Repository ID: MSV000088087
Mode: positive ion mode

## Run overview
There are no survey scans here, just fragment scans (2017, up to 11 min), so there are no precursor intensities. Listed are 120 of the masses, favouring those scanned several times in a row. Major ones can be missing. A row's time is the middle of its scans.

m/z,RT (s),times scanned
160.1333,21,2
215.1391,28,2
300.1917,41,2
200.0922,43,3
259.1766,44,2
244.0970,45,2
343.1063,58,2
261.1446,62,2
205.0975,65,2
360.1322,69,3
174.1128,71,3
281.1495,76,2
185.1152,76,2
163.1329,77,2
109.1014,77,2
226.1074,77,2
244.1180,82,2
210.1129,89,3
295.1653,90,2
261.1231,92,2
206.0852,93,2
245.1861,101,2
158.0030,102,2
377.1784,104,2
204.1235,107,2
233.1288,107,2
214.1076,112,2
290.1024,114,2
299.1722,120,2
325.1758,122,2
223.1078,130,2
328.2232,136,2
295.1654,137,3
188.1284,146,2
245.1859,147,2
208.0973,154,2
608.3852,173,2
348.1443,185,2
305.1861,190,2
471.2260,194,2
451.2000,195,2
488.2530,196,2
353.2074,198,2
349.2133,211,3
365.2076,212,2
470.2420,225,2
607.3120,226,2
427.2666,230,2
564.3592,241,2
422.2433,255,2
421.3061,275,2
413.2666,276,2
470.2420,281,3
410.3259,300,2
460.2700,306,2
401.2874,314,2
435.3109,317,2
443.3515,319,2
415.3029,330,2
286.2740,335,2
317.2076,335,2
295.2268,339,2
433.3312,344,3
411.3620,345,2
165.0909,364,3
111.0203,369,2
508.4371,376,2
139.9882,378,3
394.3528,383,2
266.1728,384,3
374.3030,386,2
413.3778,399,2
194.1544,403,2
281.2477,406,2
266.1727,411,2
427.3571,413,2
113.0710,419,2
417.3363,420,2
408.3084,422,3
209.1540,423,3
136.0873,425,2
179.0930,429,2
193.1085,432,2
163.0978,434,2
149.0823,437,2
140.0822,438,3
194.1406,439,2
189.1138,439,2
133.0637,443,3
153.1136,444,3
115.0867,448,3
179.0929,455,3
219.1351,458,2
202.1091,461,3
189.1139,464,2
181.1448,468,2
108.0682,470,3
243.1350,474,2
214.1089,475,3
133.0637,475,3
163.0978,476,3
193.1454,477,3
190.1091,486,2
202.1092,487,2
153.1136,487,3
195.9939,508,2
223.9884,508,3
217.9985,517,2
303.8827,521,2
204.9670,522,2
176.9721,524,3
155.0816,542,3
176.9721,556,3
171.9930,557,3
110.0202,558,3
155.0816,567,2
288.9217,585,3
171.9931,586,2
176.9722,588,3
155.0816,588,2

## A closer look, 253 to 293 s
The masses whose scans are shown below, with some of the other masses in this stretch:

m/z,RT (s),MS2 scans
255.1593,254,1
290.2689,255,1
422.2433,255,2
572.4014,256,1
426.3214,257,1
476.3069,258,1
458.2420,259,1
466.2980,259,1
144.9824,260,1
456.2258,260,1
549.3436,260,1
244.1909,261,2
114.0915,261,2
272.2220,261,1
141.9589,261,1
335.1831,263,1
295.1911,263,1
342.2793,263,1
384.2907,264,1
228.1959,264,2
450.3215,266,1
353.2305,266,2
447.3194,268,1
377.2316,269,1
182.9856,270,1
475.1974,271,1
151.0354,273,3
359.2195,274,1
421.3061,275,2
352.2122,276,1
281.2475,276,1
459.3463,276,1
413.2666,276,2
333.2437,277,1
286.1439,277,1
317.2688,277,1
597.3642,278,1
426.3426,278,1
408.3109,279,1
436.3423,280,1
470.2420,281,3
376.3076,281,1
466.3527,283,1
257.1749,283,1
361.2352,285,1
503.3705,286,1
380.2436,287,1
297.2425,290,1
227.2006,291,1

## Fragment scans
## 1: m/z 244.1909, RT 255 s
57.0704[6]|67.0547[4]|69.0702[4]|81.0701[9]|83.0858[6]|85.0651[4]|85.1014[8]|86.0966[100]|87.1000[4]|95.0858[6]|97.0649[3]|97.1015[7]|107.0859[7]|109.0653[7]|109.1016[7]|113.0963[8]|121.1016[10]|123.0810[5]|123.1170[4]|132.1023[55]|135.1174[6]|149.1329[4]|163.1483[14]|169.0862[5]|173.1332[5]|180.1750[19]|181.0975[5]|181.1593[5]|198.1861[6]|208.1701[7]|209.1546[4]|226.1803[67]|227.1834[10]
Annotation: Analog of 3-hydroxydecanoyl leucine (CCCCCCCC(O)CC(=O)NC(CC(C)C)C(=O)O); mass difference -58.0419, -C3H6O. So [M+H]+ of C13H25NO3. The link is tentative.
Peak formulas, by exact mass:
57.0704 = C4H9+
67.0547 = C5H7+
69.0702 = C5H9+
81.0701 = C6H9+
83.0858 = C6H11+
86.0966 = C5H12N+
95.0858 = C7H11+
97.0649 = C6H9O+
107.0859 = C8H11+
109.1016 = C8H13+
132.1023 = C6H14NO2+
135.1174 = C10H15+
180.1750 = C12H22N+ loss of CH2O2 + H2O
198.1861 = C12H24NO+ loss of CH2O2
208.1701 = C13H22NO+ loss of 2 H2O
226.1803 = C13H24NO2+ loss of H2O

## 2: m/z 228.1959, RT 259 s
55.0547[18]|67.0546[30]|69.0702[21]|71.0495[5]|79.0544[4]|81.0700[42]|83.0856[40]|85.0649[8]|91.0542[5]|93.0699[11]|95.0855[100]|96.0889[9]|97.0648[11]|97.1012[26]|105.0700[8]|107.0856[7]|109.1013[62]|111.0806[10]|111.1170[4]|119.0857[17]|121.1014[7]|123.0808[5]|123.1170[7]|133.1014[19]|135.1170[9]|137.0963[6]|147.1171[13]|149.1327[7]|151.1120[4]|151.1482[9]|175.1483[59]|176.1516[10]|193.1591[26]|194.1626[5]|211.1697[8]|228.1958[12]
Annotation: Ion formula C13H26NO2+; adduct and structure open. (p = 1.00). Class: Fatty Acyls.
Peak formulas, by exact mass:
55.0547 = C4H7+
67.0546 = C5H7+
69.0702 = C5H9+
71.0495 = C4H7O+
79.0544 = C6H7+
81.0700 = C6H9+
83.0856 = C6H11+
85.0649 = C5H9O+
91.0542 = C7H7+
93.0699 = C7H9+
95.0855 = C7H11+
97.0648 = C6H9O+
97.1012 = C7H13+
105.0700 = C8H9+
107.0856 = C8H11+
109.1013 = C8H13+
111.0806 = C7H11O+
111.1170 = C8H15+
119.0857 = C9H11+
121.1014 = C9H13+
123.0808 = C8H11O+
123.1170 = C9H15+
133.1014 = C10H13+
135.1170 = C10H15+
147.1171 = C11H15+
149.1327 = C11H17+
151.1120 = C10H15O+
151.1482 = C11H19+ loss of C2H7NO2
175.1483 = C13H19+ loss of 2 H2O + NH3
193.1591 = C13H21O+ loss of H2O + NH3
211.1697 = C13H23O2+ loss of NH3
228.1958 = C13H26NO2+ (precursor)

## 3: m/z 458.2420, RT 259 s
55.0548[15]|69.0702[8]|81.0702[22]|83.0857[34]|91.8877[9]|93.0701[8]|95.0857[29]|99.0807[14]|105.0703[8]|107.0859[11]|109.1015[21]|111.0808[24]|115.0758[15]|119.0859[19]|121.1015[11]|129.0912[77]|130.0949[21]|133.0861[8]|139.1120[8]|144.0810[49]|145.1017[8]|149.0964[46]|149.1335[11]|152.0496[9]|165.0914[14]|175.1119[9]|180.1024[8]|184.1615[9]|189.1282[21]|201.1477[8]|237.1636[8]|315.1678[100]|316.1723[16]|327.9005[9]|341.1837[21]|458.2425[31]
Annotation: Small ions: 165.0914 C10H13O2+, 149.0964 C10H13O+, 145.1017 C11H13+, 144.0810 C10H10N+, 139.1120 C9H15O+, 133.0861 C6H13O3+, 129.0912 C7H13O2+, 121.1015 C9H13+, 119.0859 C9H11+, 115.0758 C6H11O2+, 111.0808 C7H11O+, 109.1015 C8H13+, 107.0859 C8H11+, 105.0703 C8H9+, 99.0807 C6H11O+, 95.0857 C7H11+, 93.0701 C7H9+, 83.0857 C6H11+, 81.0702 C6H9+, 69.0702 C5H9+, 55.0548 C4H7+.

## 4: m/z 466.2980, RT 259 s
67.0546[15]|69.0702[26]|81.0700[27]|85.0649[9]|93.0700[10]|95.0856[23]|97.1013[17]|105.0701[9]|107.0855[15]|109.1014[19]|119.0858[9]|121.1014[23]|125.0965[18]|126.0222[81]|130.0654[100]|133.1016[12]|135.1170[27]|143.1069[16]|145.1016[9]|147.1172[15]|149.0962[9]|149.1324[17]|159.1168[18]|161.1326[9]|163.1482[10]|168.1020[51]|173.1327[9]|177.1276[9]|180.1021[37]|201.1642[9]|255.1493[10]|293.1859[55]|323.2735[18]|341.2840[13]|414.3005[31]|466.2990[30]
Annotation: [M+H-H2O]+ of C26H45NO5S; probably Taurolithocholic acid, CC(CCC(=O)NCCS(=O)(=O)O)C1CCC2C3CCC4CC(O)CCC4(C)C3CCC12C or a near isomer. (p = 0.89).
Peak formulas, by exact mass:
67.0546 = C5H7+
69.0702 = C5H9+
81.0700 = C6H9+
85.0649 = C5H9O+
93.0700 = C7H9+
95.0856 = C7H11+
97.1013 = C7H13+
105.0701 = C8H9+
107.0855 = C8H11+
109.1014 = C8H13+
119.0858 = C9H11+
121.1014 = C9H13+
125.0965 = C8H13O+
126.0222 = C2H8NO3S+
130.0654 = C9H8N+
133.1016 = C10H13+
135.1170 = C10H15+
143.1069 = C8H15O2+
145.1016 = C11H13+
147.1172 = C11H15+
149.0962 = C10H13O+
149.1324 = C11H17+
159.1168 = C12H15+
161.1326 = C12H17+
163.1482 = C12H19+
168.1020 = C9H14NO2+
173.1327 = C13H17+
177.1276 = C12H17O+
180.1021 = C10H14NO2+
201.1642 = C15H21+
323.2735 = C24H35+
341.2840 = C24H37O+
414.3005 = C26H40NO3+
466.2990 = C26H44NO4S+ (precursor)
Candidates for C26H45NO5S [M+H-H2O]+, with the chance of each:
Taurolithocholic acid, CC(CCC(=O)NCCS(=O)(=O)O)C1CCC2C3CCC4CC(O)CCC4(C)C3CCC12C, p=0.33
CC(CCC(=O)NCCS(=O)(=O)O)C1CCC2C3C(O)CC4CCCCC4(C)C3CCC12C, p=0.04
other, p=0.63

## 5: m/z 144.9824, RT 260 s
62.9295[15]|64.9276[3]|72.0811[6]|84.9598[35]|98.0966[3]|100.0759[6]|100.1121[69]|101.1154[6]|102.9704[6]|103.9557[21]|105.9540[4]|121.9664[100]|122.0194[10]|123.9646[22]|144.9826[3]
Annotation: Likely inorganic or metal-containing ion. This scan alone may not settle the call. (p = 0.78)

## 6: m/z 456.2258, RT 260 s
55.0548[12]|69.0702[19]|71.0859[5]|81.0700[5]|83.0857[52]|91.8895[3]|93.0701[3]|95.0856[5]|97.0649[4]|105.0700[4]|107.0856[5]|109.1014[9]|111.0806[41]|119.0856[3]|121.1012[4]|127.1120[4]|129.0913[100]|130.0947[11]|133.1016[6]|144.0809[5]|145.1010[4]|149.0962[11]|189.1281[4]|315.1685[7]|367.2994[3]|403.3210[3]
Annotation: Candidate ion formulas, none certain: C19H38NO9S+ 0.13. Small ions: 149.0962 C10H13O+, 133.1016 C10H13+, 129.0913 C7H13O2+, 111.0806 C7H11O+, 109.1014 C8H13+, 107.0856 C8H11+, 95.0856 C7H11+, 83.0857 C6H11+, 81.0700 C6H9+, 69.0702 C5H9+, 55.0548 C4H7+.

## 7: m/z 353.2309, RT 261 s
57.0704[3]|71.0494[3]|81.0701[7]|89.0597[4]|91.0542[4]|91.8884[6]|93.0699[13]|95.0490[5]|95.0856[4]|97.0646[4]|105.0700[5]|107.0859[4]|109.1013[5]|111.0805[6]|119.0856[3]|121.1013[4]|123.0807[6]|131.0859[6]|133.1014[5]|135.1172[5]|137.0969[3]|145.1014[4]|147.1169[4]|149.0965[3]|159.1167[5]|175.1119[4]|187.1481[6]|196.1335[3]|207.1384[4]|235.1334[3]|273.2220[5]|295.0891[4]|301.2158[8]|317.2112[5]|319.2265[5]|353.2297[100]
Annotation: Tentative composition C18H34NaO5+. This scan alone may not settle the call. (p = 0.79).
Peak formulas, by exact mass:
57.0704 = C4H9+
71.0494 = C4H7O+
81.0701 = C6H9+
91.0542 = C7H7+
93.0699 = C7H9+
95.0490 = C6H7O+
95.0856 = C7H11+
97.0646 = C6H9O+
105.0700 = C8H9+
107.0859 = C8H11+
109.1013 = C8H13+
111.0805 = C7H11O+
119.0856 = C9H11+
121.1013 = C9H13+
123.0807 = C8H11O+
131.0859 = C10H11+
133.1014 = C10H13+
135.1172 = C10H15+
137.0969 = C9H13O+
145.1014 = C11H13+
147.1169 = C11H15+
149.0965 = C10H13O+
159.1167 = C12H15+
175.1119 = C12H15O+
187.1481 = C14H19+
353.2297 = C18H34NaO5+ (precursor)

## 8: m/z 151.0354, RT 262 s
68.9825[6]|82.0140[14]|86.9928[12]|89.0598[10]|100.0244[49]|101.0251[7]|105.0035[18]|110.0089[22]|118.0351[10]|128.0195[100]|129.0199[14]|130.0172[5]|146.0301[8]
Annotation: Reads as magnesium adduct ion (MgC5H7N2O2+). (p = 0.79)

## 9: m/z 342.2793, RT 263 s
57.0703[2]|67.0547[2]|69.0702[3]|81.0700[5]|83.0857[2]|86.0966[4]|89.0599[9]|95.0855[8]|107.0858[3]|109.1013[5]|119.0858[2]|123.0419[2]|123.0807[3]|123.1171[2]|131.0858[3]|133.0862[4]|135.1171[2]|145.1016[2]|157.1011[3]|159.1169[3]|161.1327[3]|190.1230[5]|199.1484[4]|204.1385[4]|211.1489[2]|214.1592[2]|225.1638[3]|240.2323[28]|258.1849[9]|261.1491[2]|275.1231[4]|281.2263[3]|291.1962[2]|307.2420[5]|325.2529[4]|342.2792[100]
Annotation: Tentative composition C23H36NO+. (p = 0.59).
Peak formulas, by exact mass:
57.0703 = C4H9+
67.0547 = C5H7+
69.0702 = C5H9+
81.0700 = C6H9+
83.0857 = C6H11+
86.0966 = C5H12N+
95.0855 = C7H11+
107.0858 = C8H11+
109.1013 = C8H13+
119.0858 = C9H11+
123.0807 = C8H11O+
123.1171 = C9H15+
131.0858 = C10H11+
135.1171 = C10H15+
145.1016 = C11H13+
157.1011 = C12H13+
159.1169 = C12H15+
161.1327 = C12H17+
190.1230 = C12H16NO+
199.1484 = C15H19+
204.1385 = C13H18NO+
211.1489 = C16H19+
214.1592 = C15H20N+
225.1638 = C17H21+
240.2323 = C15H30NO+
258.1849 = C17H24NO+ loss of C6H12
281.2263 = C21H29+ loss of C2H7NO
307.2420 = C23H31+ loss of H2O + NH3
325.2529 = C23H33O+ loss of NH3
342.2792 = C23H36NO+ (precursor)
Candidates for C23H35NO [M+H]+, with the chance of each:
CC(C=CC1=C(C)CCCC1(C)C)=CC=CC(C)=CC(=O)NC(C)C, p=0.06
CCCNC(=O)C=C(C)C=CC=C(C)C=CC1=C(C)CCCC1(C)C, p=0.03
CC(C=CC=C(C)C=CC1=C(C)CCCC1(C)C)=CC=CNCCO, p=0.03
other, p=0.88

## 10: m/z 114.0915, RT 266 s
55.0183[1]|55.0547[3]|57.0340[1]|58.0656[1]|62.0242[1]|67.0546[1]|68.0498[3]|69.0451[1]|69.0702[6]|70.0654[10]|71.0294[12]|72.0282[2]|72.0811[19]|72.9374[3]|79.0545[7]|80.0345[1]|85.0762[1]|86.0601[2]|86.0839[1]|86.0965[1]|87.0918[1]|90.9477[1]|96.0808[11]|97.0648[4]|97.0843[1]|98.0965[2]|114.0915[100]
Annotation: C6H12NO+; most likely C6H11NO as [M+H]+. No structure assigned. (p = 0.86).
Peak formulas, by exact mass:
55.0183 = C3H3O+ loss of C3H9N
55.0547 = C4H7+ loss of C2H5NO
58.0656 = C3H8N+ loss of C3H4O
67.0546 = C5H7+ loss of CH5NO
68.0498 = C4H6N+ loss of C2H6O
69.0702 = C5H9+ loss of CH3NO
70.0654 = C4H8N+ loss of C2H4O
72.0811 = C4H10N+ loss of C2H2O
79.0545 = C6H7+ loss of H2O + NH3
86.0601 = C4H8NO+ loss of C2H4
96.0808 = C6H10N+ loss of H2O
97.0648 = C6H9O+ loss of NH3
114.0915 = C6H12NO+ (precursor)
Candidates for C6H11NO [M+H]+, with the chance of each:
3-iminohexan-2-one, CCCC(=N)C(C)=O, p=0.08
2-Acetylpyrrolidine, CC(=O)C1CCCN1, p=0.05
5-iminohexan-2-one, CC(=N)CCC(C)=O, p=0.03
other, p=0.84

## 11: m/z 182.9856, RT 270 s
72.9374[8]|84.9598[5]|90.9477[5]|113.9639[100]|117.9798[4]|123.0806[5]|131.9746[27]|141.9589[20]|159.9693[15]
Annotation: Likely inorganic or metal-containing ion. (p = 0.80)

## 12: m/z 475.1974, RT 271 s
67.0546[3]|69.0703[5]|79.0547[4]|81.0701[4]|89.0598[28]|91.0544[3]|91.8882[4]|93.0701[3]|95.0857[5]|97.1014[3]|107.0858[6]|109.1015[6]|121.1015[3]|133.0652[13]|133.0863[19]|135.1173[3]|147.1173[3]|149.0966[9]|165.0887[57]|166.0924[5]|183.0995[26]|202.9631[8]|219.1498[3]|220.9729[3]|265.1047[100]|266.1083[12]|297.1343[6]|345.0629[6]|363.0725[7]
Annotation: C20H36NaO9S+; most likely C20H36O9S as [M+Na]+. No structure assigned. (p = 0.82).
Peak formulas, by exact mass:
69.0703 = C5H9+
89.0598 = C4H9O2+
95.0857 = C7H11+
107.0858 = C8H11+
109.1015 = C8H13+
133.0652 = C9H9O+
133.0863 = C6H13O3+
149.0966 = C10H13O+
165.0887 = C8H14NaO2+
183.0995 = C8H16NaO3+
202.9631 = C4H4NaO6S+
265.1047 = C12H18NaO5+
345.0629 = C12H18NaO8S+
363.0725 = C12H20NaO9S+

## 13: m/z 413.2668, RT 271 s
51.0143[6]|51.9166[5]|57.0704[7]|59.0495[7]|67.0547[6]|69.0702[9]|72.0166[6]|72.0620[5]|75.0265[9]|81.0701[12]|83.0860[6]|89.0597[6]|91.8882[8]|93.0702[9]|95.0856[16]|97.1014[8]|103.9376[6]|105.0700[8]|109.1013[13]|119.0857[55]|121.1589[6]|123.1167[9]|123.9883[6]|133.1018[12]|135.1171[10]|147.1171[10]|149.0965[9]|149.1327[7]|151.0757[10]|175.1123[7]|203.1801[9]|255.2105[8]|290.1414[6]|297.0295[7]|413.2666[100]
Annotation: Tentative composition C24H38NaO4+. (p = 0.59).
Peak formulas, by exact mass:
57.0704 = C4H9+
59.0495 = C3H7O+
67.0547 = C5H7+
69.0702 = C5H9+
81.0701 = C6H9+
83.0860 = C6H11+
93.0702 = C7H9+
95.0856 = C7H11+
97.1014 = C7H13+
105.0700 = C8H9+
109.1013 = C8H13+
119.0857 = C9H11+
123.1167 = C9H15+
133.1018 = C10H13+
135.1171 = C10H15+
147.1171 = C11H15+
149.0965 = C10H13O+
149.1327 = C11H17+
151.0757 = C9H11O2+
175.1123 = C12H15O+
203.1801 = C15H23+
255.2105 = C19H27+
413.2666 = C24H38NaO4+ (precursor)

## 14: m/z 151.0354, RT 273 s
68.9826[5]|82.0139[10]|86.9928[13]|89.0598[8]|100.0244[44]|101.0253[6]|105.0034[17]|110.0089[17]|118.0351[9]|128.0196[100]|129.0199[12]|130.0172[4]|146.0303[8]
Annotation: Reads as magnesium adduct ion (MgC5H7N2O2+). (p = 0.79)

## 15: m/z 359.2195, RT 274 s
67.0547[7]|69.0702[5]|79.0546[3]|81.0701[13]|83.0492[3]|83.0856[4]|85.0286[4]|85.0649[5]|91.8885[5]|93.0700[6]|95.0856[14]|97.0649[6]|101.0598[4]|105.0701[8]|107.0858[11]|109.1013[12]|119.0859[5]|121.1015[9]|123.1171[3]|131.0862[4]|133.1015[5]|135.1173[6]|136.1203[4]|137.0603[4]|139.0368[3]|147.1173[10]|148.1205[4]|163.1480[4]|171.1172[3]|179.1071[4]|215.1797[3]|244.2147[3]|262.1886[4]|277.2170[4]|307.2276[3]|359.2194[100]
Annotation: Tentative composition C20H32NaO4+. (p = 0.73).
Peak formulas, by exact mass:
67.0547 = C5H7+
69.0702 = C5H9+
79.0546 = C6H7+
81.0701 = C6H9+
83.0492 = C5H7O+
83.0856 = C6H11+
85.0286 = C4H5O2+
85.0649 = C5H9O+
93.0700 = C7H9+
95.0856 = C7H11+
97.0649 = C6H9O+
101.0598 = C5H9O2+
105.0701 = C8H9+
107.0858 = C8H11+
109.1013 = C8H13+
119.0859 = C9H11+
121.1015 = C9H13+
123.1171 = C9H15+
131.0862 = C10H11+
133.1015 = C10H13+
135.1173 = C10H15+
137.0603 = C8H9O2+
139.0368 = C5H8NaO3+
147.1173 = C11H15+
163.1480 = C12H19+
171.1172 = C13H15+
179.1071 = C11H15O2+
215.1797 = C16H23+
277.2170 = C18H29O2+ loss of C2H3NaO2
307.2276 = C19H31O3+ loss of CHNaO
359.2194 = C20H32NaO4+ (precursor)

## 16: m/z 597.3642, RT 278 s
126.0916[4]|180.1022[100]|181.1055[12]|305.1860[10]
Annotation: [M+H]+ of C33H48N4O6, probably Stercobilinogen, CCC1C(=O)NC(Cc2[nH]c(Cc3[nH]c(CC4NC(=O)C(C)C4CC)c(C)c3CCC(=O)O)c(CCC(=O)O)c2C)C1C. (p = 0.70).
Peak formulas, by exact mass:
180.1022 = C10H14NO2+
305.1860 = C17H25N2O3+
Candidates for C33H48N4O6 [M+H]+, with the chance of each:
Stercobilinogen, CCC1C(=O)NC(Cc2[nH]c(Cc3[nH]c(CC4NC(=O)C(C)C4CC)c(C)c3CCC(=O)O)c(CCC(=O)O)c2C)C1C, p=0.70
other, p=0.30

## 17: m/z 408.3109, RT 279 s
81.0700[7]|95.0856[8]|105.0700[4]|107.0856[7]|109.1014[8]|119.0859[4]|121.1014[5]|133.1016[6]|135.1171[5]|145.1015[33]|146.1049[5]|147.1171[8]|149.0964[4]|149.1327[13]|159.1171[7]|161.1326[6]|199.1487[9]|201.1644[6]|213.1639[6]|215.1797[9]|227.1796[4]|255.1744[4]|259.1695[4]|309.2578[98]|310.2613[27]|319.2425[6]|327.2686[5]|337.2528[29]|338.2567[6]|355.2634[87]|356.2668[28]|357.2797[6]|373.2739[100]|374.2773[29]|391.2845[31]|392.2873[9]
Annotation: C24H38O4, [M+NH4]+: 12-Ketolithocholic acid or an isomer (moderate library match). CC(CCC(=O)O)C1CCC2C3CCC4CC(O)CCC4(C)C3CC(=O)C12C.
Peak formulas, by exact mass:
81.0700 = C6H9+
95.0856 = C7H11+
105.0700 = C8H9+
107.0856 = C8H11+
109.1014 = C8H13+
119.0859 = C9H11+
121.1014 = C9H13+
133.1016 = C10H13+
135.1171 = C10H15+
145.1015 = C11H13+
147.1171 = C11H15+
149.1327 = C11H17+
159.1171 = C12H15+
161.1326 = C12H17+
199.1487 = C15H19+
201.1644 = C15H21+
213.1639 = C16H21+
215.1797 = C16H23+
309.2578 = C23H33+
337.2528 = C24H33O+
355.2634 = C24H35O2+ loss of 2 H2O + NH3
373.2739 = C24H37O3+ loss of H2O + NH3
391.2845 = C24H39O4+ loss of NH3

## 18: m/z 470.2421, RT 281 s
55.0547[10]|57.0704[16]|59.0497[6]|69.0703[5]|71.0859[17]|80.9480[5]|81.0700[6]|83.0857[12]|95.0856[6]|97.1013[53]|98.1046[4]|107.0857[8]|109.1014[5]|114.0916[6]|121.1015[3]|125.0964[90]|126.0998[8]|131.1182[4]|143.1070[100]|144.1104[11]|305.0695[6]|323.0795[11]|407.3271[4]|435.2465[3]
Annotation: C20H40NO9S+; most likely C20H36O9S as [M+NH4]+. No structure assigned. (p = 0.93). Class: Fatty Acyls.
Peak formulas, by exact mass:
55.0547 = C4H7+
57.0704 = C4H9+
59.0497 = C3H7O+
69.0703 = C5H9+
71.0859 = C5H11+
81.0700 = C6H9+
83.0857 = C6H11+
95.0856 = C7H11+
97.1013 = C7H13+
107.0857 = C8H11+
109.1014 = C8H13+
125.0964 = C8H13O+
143.1070 = C8H15O2+

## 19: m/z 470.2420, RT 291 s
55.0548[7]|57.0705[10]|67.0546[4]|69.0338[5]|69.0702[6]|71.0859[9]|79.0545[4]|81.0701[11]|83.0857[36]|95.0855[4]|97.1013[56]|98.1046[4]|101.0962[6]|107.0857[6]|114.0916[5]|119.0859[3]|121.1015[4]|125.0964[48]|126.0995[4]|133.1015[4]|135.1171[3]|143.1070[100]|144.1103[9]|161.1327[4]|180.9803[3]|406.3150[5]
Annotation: C20H40NO9S+; most likely C20H36O9S as [M+NH4]+. No structure assigned. (p = 0.93).
Peak formulas, by exact mass:
55.0548 = C4H7+
57.0705 = C4H9+
67.0546 = C5H7+
69.0338 = C4H5O+
69.0702 = C5H9+
71.0859 = C5H11+
81.0701 = C6H9+
83.0857 = C6H11+
95.0855 = C7H11+
97.1013 = C7H13+
101.0962 = C6H13O+
107.0857 = C8H11+
125.0964 = C8H13O+
143.1070 = C8H15O2+

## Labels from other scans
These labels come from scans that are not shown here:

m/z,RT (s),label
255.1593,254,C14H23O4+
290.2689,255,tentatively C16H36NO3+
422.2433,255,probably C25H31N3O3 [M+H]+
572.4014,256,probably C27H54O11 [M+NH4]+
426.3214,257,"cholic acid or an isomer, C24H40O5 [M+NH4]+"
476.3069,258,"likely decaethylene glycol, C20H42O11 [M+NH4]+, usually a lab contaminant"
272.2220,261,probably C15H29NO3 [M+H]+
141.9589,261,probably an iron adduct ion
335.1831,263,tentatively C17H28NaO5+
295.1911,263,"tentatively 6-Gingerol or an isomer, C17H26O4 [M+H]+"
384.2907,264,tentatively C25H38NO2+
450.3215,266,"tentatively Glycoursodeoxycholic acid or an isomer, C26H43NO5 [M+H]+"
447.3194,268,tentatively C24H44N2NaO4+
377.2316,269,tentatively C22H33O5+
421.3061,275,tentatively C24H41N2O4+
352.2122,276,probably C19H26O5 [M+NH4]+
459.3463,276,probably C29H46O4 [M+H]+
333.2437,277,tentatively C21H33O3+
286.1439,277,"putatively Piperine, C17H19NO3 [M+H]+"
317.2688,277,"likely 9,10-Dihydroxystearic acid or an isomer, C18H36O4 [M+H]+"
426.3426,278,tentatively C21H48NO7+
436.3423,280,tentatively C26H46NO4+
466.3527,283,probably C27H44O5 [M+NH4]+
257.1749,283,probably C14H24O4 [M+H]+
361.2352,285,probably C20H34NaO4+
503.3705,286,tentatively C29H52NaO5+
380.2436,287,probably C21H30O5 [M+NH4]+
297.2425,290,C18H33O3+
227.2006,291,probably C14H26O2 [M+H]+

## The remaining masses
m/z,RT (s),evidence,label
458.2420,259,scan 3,unassigned
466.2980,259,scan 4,"likely Taurolithocholic acid or an isomer, C26H45NO5S [M+H-H2O]+"
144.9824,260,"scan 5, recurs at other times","probably an inorganic or metal-containing ion (perhaps background, or a peak's tail)"
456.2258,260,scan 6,unassigned
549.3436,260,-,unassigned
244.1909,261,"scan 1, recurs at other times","probably C13H25NO3 [M+H]+ (perhaps background, or a peak's tail)"
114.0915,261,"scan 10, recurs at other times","probably C6H11NO [M+H]+ (perhaps background, or a peak's tail)"
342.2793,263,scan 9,tentatively C23H36NO+
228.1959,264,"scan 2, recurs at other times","C13H26NO2+ (perhaps background, or a peak's tail)"
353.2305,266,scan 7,tentatively C18H34NaO5+
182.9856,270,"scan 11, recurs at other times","probably an inorganic or metal-containing ion (perhaps background, or a peak's tail)"
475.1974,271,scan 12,probably C20H36O9S [M+Na]+
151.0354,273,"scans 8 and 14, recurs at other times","probably a magnesium adduct ion (perhaps background, or a peak's tail)"
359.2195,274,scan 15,tentatively C20H32NaO4+
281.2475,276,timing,"probably [M+H-2H2O]+ of the molecule that gives 317.2688 (likely 9,10-Dihydroxystearic acid or an isomer)"
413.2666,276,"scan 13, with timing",probably [M+Na]+ of the molecule that gives 408.3109 (tentatively 12-Ketolithocholic acid or an isomer)
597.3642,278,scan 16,"likely Stercobilinogen, C33H48N4O6 [M+H]+"
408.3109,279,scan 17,"tentatively 12-Ketolithocholic acid or an isomer, C24H38O4 [M+NH4]+"
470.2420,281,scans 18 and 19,probably C20H36O9S [M+NH4]+
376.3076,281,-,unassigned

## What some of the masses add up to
- At 277 s, 2 masses probably come from one molecule, likely 9,10-Dihydroxystearic acid or an isomer (C18H36O4): 317.2688 [M+H]+ and 281.2475 [M+H-2H2O]+.
- At 279 s, 2 masses probably come from one molecule, tentatively 12-Ketolithocholic acid or an isomer (C24H38O4): 408.3109 [M+NH4]+ and 413.2666 [M+Na]+.